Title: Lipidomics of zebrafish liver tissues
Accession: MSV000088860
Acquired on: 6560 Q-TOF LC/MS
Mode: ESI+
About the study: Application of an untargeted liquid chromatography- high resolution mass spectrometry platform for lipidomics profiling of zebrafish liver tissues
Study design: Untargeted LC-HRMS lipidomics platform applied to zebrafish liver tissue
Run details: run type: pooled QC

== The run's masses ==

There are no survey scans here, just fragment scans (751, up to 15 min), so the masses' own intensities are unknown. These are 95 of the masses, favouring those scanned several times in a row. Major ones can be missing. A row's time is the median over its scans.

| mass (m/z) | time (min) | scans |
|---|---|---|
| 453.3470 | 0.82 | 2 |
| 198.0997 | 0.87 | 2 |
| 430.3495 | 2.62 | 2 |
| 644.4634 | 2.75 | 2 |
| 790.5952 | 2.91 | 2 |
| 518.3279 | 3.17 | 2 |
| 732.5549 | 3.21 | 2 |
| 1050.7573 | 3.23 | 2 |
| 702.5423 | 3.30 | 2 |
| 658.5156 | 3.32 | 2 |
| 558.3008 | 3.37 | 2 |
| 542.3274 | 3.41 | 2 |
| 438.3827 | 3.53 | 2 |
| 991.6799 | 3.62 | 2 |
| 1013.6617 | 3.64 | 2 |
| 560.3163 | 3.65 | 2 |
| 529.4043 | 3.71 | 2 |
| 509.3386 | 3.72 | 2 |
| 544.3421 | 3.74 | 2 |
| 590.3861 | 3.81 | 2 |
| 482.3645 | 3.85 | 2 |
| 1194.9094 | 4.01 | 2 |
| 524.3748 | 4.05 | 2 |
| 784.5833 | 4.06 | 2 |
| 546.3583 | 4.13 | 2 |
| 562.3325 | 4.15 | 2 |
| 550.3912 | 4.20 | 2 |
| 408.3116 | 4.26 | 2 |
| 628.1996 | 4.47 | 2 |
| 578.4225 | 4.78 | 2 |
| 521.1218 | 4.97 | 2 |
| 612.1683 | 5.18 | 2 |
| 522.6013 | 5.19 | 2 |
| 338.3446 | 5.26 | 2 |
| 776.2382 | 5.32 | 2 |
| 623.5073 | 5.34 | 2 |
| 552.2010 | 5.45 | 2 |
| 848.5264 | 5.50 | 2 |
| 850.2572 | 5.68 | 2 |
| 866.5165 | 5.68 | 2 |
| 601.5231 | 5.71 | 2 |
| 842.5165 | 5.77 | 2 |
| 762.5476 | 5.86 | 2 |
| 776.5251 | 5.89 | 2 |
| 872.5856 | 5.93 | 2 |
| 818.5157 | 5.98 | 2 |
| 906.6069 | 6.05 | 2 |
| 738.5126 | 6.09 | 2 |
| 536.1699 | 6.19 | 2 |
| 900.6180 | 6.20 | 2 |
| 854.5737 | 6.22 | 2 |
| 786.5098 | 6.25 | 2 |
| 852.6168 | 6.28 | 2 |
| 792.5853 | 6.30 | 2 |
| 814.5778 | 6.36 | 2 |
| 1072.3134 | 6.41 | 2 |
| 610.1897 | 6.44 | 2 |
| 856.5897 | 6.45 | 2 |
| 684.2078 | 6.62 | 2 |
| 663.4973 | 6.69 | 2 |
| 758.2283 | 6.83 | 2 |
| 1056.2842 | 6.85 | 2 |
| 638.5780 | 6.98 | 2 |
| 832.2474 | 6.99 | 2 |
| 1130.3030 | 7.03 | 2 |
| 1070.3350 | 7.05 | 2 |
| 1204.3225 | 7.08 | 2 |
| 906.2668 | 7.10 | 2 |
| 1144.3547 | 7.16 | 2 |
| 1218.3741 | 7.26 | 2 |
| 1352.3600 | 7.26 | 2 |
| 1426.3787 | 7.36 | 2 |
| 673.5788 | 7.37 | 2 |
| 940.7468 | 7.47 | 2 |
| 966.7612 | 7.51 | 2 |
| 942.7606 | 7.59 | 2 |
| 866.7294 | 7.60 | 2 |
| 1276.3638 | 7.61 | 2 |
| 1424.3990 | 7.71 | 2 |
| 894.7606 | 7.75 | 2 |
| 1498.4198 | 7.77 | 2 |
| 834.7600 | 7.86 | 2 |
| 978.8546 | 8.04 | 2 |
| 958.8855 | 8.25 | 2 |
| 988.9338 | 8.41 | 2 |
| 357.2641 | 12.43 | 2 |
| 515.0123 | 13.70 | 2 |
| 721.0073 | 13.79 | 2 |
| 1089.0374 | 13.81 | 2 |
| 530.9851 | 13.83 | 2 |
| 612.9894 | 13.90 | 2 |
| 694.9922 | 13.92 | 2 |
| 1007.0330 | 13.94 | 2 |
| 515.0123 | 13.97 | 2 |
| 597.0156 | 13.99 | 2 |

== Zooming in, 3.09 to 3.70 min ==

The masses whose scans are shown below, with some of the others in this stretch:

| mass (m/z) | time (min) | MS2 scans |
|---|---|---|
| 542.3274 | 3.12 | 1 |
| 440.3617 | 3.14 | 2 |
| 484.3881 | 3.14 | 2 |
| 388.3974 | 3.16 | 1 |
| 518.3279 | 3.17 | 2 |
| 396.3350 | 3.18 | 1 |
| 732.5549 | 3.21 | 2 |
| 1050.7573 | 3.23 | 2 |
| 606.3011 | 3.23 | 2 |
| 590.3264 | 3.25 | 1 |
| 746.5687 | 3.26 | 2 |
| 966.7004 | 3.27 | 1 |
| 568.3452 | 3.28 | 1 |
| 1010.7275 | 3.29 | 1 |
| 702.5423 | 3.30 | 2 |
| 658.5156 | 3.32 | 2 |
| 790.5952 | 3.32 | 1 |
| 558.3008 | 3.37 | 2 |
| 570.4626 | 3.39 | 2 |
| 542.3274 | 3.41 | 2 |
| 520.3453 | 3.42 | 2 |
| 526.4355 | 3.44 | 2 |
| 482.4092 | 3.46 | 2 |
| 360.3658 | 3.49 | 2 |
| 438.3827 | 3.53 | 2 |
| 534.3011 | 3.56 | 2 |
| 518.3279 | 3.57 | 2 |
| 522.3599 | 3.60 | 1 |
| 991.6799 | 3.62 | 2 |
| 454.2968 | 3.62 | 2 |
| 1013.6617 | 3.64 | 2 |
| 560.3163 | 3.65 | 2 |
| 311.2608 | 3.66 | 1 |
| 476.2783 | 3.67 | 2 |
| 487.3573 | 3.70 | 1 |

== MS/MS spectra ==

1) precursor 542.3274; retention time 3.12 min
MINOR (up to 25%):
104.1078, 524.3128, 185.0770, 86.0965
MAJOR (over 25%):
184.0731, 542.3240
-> Fragments are those of a lysophosphatidylcholine. Mass fits LPC 20:5, C28H48NO7P, as [M+H]+.
Peak assignments:
- 104.1078 = C5H14NO+
- 184.0731 = C5H15NO4P+
- 524.3128 = C28H47NO6P+
- 542.3240 = C28H49NO7P+ precursor

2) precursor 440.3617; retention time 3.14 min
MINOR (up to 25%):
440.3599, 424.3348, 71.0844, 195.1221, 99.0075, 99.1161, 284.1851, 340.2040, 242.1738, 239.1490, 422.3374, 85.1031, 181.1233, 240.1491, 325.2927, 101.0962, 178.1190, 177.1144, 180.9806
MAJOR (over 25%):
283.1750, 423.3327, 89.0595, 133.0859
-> [M+NH4]+ of C22H46O7; a weak lead is CCCCCCCCCCOCCOCCOCCOCCOCCOCCO or something close to it. Confidence 0.50.
Peak assignments:
- 89.0595 = C4H9O2+
- 99.0075 = C4H3O3+
- 99.1161 = C7H15+
- 101.0962 = C6H13O+
- 133.0859 = C6H13O3+
- 195.1221 = C8H19O5+
- 239.1490 = C10H23O6+
- 242.1738 = C13H24NO3+
- 283.1750 = C12H27O7+
- 440.3599 = C22H50NO7+ precursor
Ranked candidates for C22H46O7 [M+NH4]+:
- CCCCCCCCCCOCCOCCOCCOCCOCCOCCO (0.42)
- CCCCCCCCC(C)OCCOCCOCCOCCOCCOCCO (in silico) (0.05)
- CCCCCC(CCC)COCCOCCOCCOCCOCCOCCO (0.05)
- not listed (0.48)

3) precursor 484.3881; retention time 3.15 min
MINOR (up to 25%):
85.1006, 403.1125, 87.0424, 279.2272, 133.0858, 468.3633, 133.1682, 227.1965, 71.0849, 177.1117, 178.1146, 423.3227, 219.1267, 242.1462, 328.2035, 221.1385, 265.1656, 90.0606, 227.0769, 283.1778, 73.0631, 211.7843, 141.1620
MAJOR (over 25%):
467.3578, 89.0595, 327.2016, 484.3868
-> Ion C24H54NO8+, likely [M+NH4]+ of C24H50O8; structure open. Confidence 0.88. Class: Organooxygen compounds. A better scan would help confirm this.
Peak assignments:
- 71.0849 = C5H11+
- 85.1006 = C6H13+
- 89.0595 = C4H9O2+
- 133.0858 = C6H13O3+
- 177.1117 = C8H17O4+
- 221.1385 = C10H21O5+
- 327.2016 = C14H31O8+
- 467.3578 = C24H51O8+
- 484.3868 = C24H54NO8+ precursor
Ranked candidates for C24H50O8 [M+NH4]+:
- CCCCCCCCCCOCCOCCOCCOCCOCCOCCOCCO (0.25)
- CCCCCC(CCC)COCCOCCOCCOCCOCCOCCOCCO (0.04)
- CCCCCCCCC(C)OCCOCCOCCOCCOCCOCCOCCO (in silico) (0.04)
- not listed (0.67)

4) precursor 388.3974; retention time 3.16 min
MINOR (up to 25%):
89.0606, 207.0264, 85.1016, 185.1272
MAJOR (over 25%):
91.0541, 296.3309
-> N-Benzyldimethylstearyl ammonium, CCCCCCCCCCCCCCCCCC[N+](C)(C)Cc1ccccc1 or a close isomer (C27H50N, [M]+). Confidence 0.93. Class: Benzene and substituted derivatives.
Peak assignments:
- 85.1016 = C6H13+
- 91.0541 = C7H7+
- 296.3309 = C20H42N+

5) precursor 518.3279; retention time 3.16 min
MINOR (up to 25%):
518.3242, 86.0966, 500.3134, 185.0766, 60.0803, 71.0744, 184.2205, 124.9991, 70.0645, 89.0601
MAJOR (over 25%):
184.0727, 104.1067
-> Level 3: LPC 18:3 | C26H48NO7P | [M+H]+.
Peak assignments:
- 86.0966 = C5H12N+
- 104.1067 = C5H14NO+
- 184.0727 = C5H15NO4P+
- 500.3134 = C26H47NO6P+
- 518.3242 = C26H49NO7P+ precursor

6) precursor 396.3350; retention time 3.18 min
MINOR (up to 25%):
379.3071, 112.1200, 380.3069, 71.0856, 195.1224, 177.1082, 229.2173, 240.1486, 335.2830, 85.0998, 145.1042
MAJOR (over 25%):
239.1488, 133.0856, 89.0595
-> [M+NH4]+ of C20H42O6; a weak lead is 2-[2-[2-[2-(2-decoxyethoxy)ethoxy]ethoxy]ethoxy]ethanol, CCCCCCCCCCOCCOCCOCCOCCOCCO or something close to it. Confidence 0.53. Class: Organooxygen compounds.
Peak assignments:
- 71.0856 = C5H11+
- 89.0595 = C4H9O2+
- 133.0856 = C6H13O3+
- 195.1224 = C8H19O5+
- 239.1488 = C10H23O6+
Ranked candidates for C20H42O6 [M+NH4]+:
- 2-[2-[2-[2-(2-decoxyethoxy)ethoxy]ethoxy]ethoxy]ethanol, CCCCCCCCCCOCCOCCOCCOCCOCCO (0.34)
- CCCCC(C)CCCCOCCOCCOCCOCCOCCO (0.06)
- CCCCCC(CCC)COCCOCCOCCOCCOCCO (0.04)
- not listed (0.56)

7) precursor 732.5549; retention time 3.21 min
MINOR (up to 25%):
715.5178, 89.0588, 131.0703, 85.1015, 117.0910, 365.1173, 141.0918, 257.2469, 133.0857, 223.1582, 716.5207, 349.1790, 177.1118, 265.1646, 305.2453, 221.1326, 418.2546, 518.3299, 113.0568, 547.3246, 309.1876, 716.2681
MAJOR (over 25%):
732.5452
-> Low-mass fragments fit 133.0857 C6H13O3+, 131.0703 C6H11O3+, 117.0910 C6H13O2+, 85.1015 C6H13+. Possible markers: 133.0857 (polyethylene glycol unit).

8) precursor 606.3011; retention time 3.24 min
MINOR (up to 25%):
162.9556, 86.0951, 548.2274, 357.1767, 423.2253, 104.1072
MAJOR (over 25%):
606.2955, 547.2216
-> Likely the lipid LPC 22:6 (C30H50NO7P, [M+K]+). This ion alone may not settle the call. Confidence 0.75.
Peak assignments:
- 162.9556 = C2H5KO4P+
- 547.2216 = C27H41KO7P+
- 606.2955 = C30H50KNO7P+ precursor

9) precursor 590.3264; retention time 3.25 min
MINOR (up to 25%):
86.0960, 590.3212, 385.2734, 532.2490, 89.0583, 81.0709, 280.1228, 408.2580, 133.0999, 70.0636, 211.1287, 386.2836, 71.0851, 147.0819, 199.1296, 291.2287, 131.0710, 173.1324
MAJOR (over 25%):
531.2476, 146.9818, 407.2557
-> Comes out with scan 8, and the two masses fit one molecule, C30H50NO7P, as [M+K]+ there and [M+Na]+ here. Tentatively the lipid LPC 22:6 (C30H50NO7P, [M+Na]+). Confidence 0.65.
Peak assignments:
- 86.0960 = C5H12N+
- 146.9818 = C2H5NaO4P+
- 385.2734 = C25H37O3+
- 531.2476 = C27H41NaO7P+
- 590.3212 = C30H50NNaO7P+ precursor

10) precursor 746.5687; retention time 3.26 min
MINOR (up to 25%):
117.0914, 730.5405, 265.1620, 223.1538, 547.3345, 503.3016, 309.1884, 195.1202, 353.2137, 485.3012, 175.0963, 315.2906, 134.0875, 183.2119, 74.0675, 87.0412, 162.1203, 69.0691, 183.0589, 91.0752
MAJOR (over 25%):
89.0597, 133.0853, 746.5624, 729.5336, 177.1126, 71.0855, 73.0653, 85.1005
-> Ion C37H80NO13+, likely [M+NH4]+ of C37H76O13; structure open. Confidence 0.96. Class: Organooxygen compounds.
Peak assignments:
- 69.0691 = C5H9+
- 71.0855 = C5H11+
- 73.0653 = C4H9O+
- 85.1005 = C6H13+
- 89.0597 = C4H9O2+
- 91.0752 = C4H11O2+
- 117.0914 = C6H13O2+
- 133.0853 = C6H13O3+
- 175.0963 = C8H15O4+
- 177.1126 = C8H17O4+
- 223.1538 = C10H23O5+
- 729.5336 = C37H77O13+
- 746.5624 = C37H80NO13+ precursor
Ranked candidates for C37H76O13 [M+NH4]+:
- CCCCCCCCCCCCCOCCOCCOCCOCCOCCOCCOCCOCCOCCOCCOCCOCCO (0.45)
- CC(C)CCCCCCCCCCOCCOCCOCCOCCOCCOCCOCCOCCOCCOCCOCCOCCO (0.07)
- not listed (0.48)

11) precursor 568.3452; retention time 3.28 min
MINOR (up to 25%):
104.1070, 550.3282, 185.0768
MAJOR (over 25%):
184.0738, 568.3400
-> Comes out with scan 8, and the two masses fit one molecule, C30H50NO7P, as [M+K]+ there and [M+H]+ here. Level 3: LPC 22:6 | C30H50NO7P | [M+H]+.
Peak assignments:
- 104.1070 = C5H14NO+
- 184.0738 = C5H15NO4P+
- 550.3282 = C30H49NO6P+
- 568.3400 = C30H51NO7P+ precursor

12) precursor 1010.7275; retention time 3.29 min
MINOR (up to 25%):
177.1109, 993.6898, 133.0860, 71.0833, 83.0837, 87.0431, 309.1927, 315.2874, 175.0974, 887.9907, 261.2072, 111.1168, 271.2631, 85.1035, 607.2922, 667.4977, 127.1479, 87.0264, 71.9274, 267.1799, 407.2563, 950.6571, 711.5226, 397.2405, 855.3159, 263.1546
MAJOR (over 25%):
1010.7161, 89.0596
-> Neutral losses: NH3 to 993.6898. Low-mass fragments fit 133.0860 C6H13O3+, 127.1479 C9H19+, 111.1168 C8H15+, 89.0596 C4H9O2+. Possible markers: 133.0860 (polyethylene glycol unit), 89.0596 (polyethylene glycol unit).

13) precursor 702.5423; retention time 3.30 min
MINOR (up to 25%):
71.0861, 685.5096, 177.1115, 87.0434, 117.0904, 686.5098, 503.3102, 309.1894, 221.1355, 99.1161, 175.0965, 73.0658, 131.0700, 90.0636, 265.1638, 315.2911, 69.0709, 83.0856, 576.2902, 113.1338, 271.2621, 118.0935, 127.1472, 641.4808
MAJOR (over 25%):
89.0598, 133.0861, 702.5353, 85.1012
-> Ion C35H76NO12+, likely [M+NH4]+ of C35H72O12; structure open. Confidence 0.92. Class: Organooxygen compounds.
Peak assignments:
- 71.0861 = C5H11+
- 85.1012 = C6H13+
- 87.0434 = C4H7O2+
- 89.0598 = C4H9O2+
- 99.1161 = C7H15+
- 117.0904 = C6H13O2+
- 131.0700 = C6H11O3+
- 133.0861 = C6H13O3+
- 175.0965 = C8H15O4+
- 177.1115 = C8H17O4+
- 265.1638 = C12H25O6+
- 309.1894 = C14H29O7+
- 685.5096 = C35H73O12+
- 702.5353 = C35H76NO12+ precursor

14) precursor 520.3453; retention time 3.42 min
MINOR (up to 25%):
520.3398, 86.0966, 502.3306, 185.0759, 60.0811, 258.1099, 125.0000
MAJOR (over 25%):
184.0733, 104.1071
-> Fragments are those of a lysophosphatidylcholine. Mass fits LPC 18:2, C26H50NO7P, as [M+H]+.
Peak assignments:
- 86.0966 = C5H12N+
- 104.1071 = C5H14NO+
- 184.0733 = C5H15NO4P+
- 520.3398 = C26H51NO7P+ precursor

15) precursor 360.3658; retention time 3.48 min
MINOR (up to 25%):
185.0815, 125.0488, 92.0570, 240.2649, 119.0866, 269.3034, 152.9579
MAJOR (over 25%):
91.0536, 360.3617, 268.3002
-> Cetalkonium, CCCCCCCCCCCCCCCC[N+](C)(C)Cc1ccccc1 or a close isomer (C25H46N, [M]+). Confidence 0.95.
Peak assignments:
- 91.0536 = C7H7+
- 268.3002 = C18H38N+
- 360.3617 = C25H46N+ precursor

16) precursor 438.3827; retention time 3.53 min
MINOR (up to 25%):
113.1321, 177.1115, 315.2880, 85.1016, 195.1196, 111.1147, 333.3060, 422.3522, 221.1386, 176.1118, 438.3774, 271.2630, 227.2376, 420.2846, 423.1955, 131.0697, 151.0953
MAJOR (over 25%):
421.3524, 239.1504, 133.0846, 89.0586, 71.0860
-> Ion C23H52NO6+, likely [M+NH4]+ of C23H48O6; structure open. Confidence 0.95. Class: Organooxygen compounds.
Peak assignments:
- 71.0860 = C5H11+
- 85.1016 = C6H13+
- 113.1321 = C8H17+
- 421.3524 = C23H49O6+
- 438.3774 = C23H52NO6+ precursor

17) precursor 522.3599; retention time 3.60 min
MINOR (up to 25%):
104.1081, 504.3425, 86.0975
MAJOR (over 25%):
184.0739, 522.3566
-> [M+H]+ of LPC 18:1, C26H52NO7P (rule-based lipid annotation).
Peak assignments:
- 184.0739 = C5H15NO4P+
- 504.3425 = C26H51NO6P+
- 522.3566 = C26H53NO7P+ precursor

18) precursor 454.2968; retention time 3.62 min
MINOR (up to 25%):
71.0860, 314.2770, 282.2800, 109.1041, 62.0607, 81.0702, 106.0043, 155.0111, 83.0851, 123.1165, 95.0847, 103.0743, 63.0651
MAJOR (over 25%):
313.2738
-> Lipid: LPE 16:0 (C21H44NO7P, [M+H]+).
Peak assignments:
- 62.0607 = C2H8NO+
- 71.0860 = C5H11+
- 81.0702 = C6H9+
- 313.2738 = C19H37O3+

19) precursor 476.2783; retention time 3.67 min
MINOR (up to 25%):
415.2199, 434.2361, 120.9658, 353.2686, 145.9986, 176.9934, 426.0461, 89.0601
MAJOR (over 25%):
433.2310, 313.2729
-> Appears at about the same time as scan 18, and together they fit one molecule, C21H44NO7P, as [M+H]+ there and [M+Na]+ here. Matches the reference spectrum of LPE 16:0: C21H44NO7P, ion [M+Na]+. Branching and the place of the chain on the backbone are not determined. Compound class: lysophosphatidylethanolamine.
Peak assignments:
- 313.2729 = C19H37O3+
- 433.2310 = C19H39NaO7P+

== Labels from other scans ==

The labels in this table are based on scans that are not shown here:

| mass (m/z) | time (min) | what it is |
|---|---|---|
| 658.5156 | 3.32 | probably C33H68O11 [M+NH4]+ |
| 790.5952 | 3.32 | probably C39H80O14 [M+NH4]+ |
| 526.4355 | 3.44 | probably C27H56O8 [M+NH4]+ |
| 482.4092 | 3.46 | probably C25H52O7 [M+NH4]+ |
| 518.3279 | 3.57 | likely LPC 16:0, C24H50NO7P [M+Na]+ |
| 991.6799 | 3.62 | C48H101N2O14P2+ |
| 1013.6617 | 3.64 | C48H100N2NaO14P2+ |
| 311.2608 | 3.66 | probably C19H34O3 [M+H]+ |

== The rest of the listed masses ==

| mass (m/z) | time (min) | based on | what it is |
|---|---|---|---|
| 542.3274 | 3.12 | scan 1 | LPC 20:5, C28H48NO7P [M+H]+ |
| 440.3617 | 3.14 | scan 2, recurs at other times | tentatively CCCCCCCCCCOCCOCCOCCOCCOCCOCCO or an isomer, C22H46O7 [M+NH4]+, usually a lab contaminant (perhaps background, or a peak's tail) |
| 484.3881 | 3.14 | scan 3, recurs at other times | probably C24H50O8 [M+NH4]+ (perhaps background, or a peak's tail) |
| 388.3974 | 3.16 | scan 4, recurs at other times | N-Benzyldimethylstearyl ammonium or an isomer, C27H50N [M]+, usually a lab contaminant (perhaps background, or a peak's tail) |
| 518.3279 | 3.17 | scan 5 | LPC 18:3, C26H48NO7P [M+H]+ |
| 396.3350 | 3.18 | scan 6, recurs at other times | tentatively 2-[2-[2-[2-(2-decoxyethoxy)ethoxy]ethoxy]ethoxy]ethanol or an isomer, C20H42O6 [M+NH4]+, usually a lab contaminant (perhaps background, or a peak's tail) |
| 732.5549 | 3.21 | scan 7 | unknown |
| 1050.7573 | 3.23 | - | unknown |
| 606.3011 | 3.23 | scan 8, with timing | probably [M+K]+ of the molecule that gives 568.3452 (LPC 22:6) |
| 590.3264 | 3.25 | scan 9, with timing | probably [M+Na]+ of the molecule that gives 568.3452 (LPC 22:6) |
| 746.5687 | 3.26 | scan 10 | probably C37H76O13 [M+NH4]+ |
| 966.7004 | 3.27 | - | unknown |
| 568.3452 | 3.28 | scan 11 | LPC 22:6, C30H50NO7P [M+H]+ |
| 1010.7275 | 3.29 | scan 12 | unknown |
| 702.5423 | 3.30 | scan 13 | probably C35H72O12 [M+NH4]+ |
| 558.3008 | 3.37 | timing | probably [M+K]+ of the molecule that gives 520.3453 (LPC 18:2) |
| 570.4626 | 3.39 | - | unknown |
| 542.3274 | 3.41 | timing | probably [M+Na]+ of the molecule that gives 520.3453 (LPC 18:2) |
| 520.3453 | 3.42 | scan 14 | LPC 18:2, C26H50NO7P [M+H]+ |
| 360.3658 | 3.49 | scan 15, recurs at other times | Cetalkonium or an isomer, C25H46N [M]+, usually a lab contaminant (perhaps background, or a peak's tail) |
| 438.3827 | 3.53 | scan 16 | probably C23H48O6 [M+NH4]+ |
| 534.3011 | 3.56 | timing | probably [M+K]+ of the molecule that gives 518.3279 (likely LPC 16:0) |
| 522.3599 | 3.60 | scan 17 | LPC 18:1, C26H52NO7P [M+H]+ |
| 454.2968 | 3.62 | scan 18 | LPE 16:0, C21H44NO7P [M+H]+ |
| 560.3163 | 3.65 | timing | probably [M+K]+ of the molecule that gives 522.3599 (LPC 18:1) |
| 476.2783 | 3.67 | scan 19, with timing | probably [M+Na]+ of the molecule that gives 454.2968 (LPE 16:0) |
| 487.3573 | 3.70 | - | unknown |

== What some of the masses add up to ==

- At 3.28 min, 3 masses probably come from one molecule, LPC 22:6 (C30H50NO7P): 568.3452 [M+H]+, 590.3264 [M+Na]+ and 606.3011 [M+K]+.
- At 3.42 min, 3 masses probably come from one molecule, LPC 18:2 (C26H50NO7P): 520.3453 [M+H]+, 542.3274 [M+Na]+ and 558.3008 [M+K]+.
- At 3.57 min, 2 masses probably come from one molecule, likely LPC 16:0 (C24H50NO7P): 518.3279 [M+Na]+ and 534.3011 [M+K]+.
- At 3.60 min, 2 masses probably come from one molecule, LPC 18:1 (C26H52NO7P): 522.3599 [M+H]+ and 560.3163 [M+K]+.
- At 3.62 min, 2 masses probably come from one molecule, LPE 16:0 (C21H44NO7P): 454.2968 [M+H]+ and 476.2783 [M+Na]+.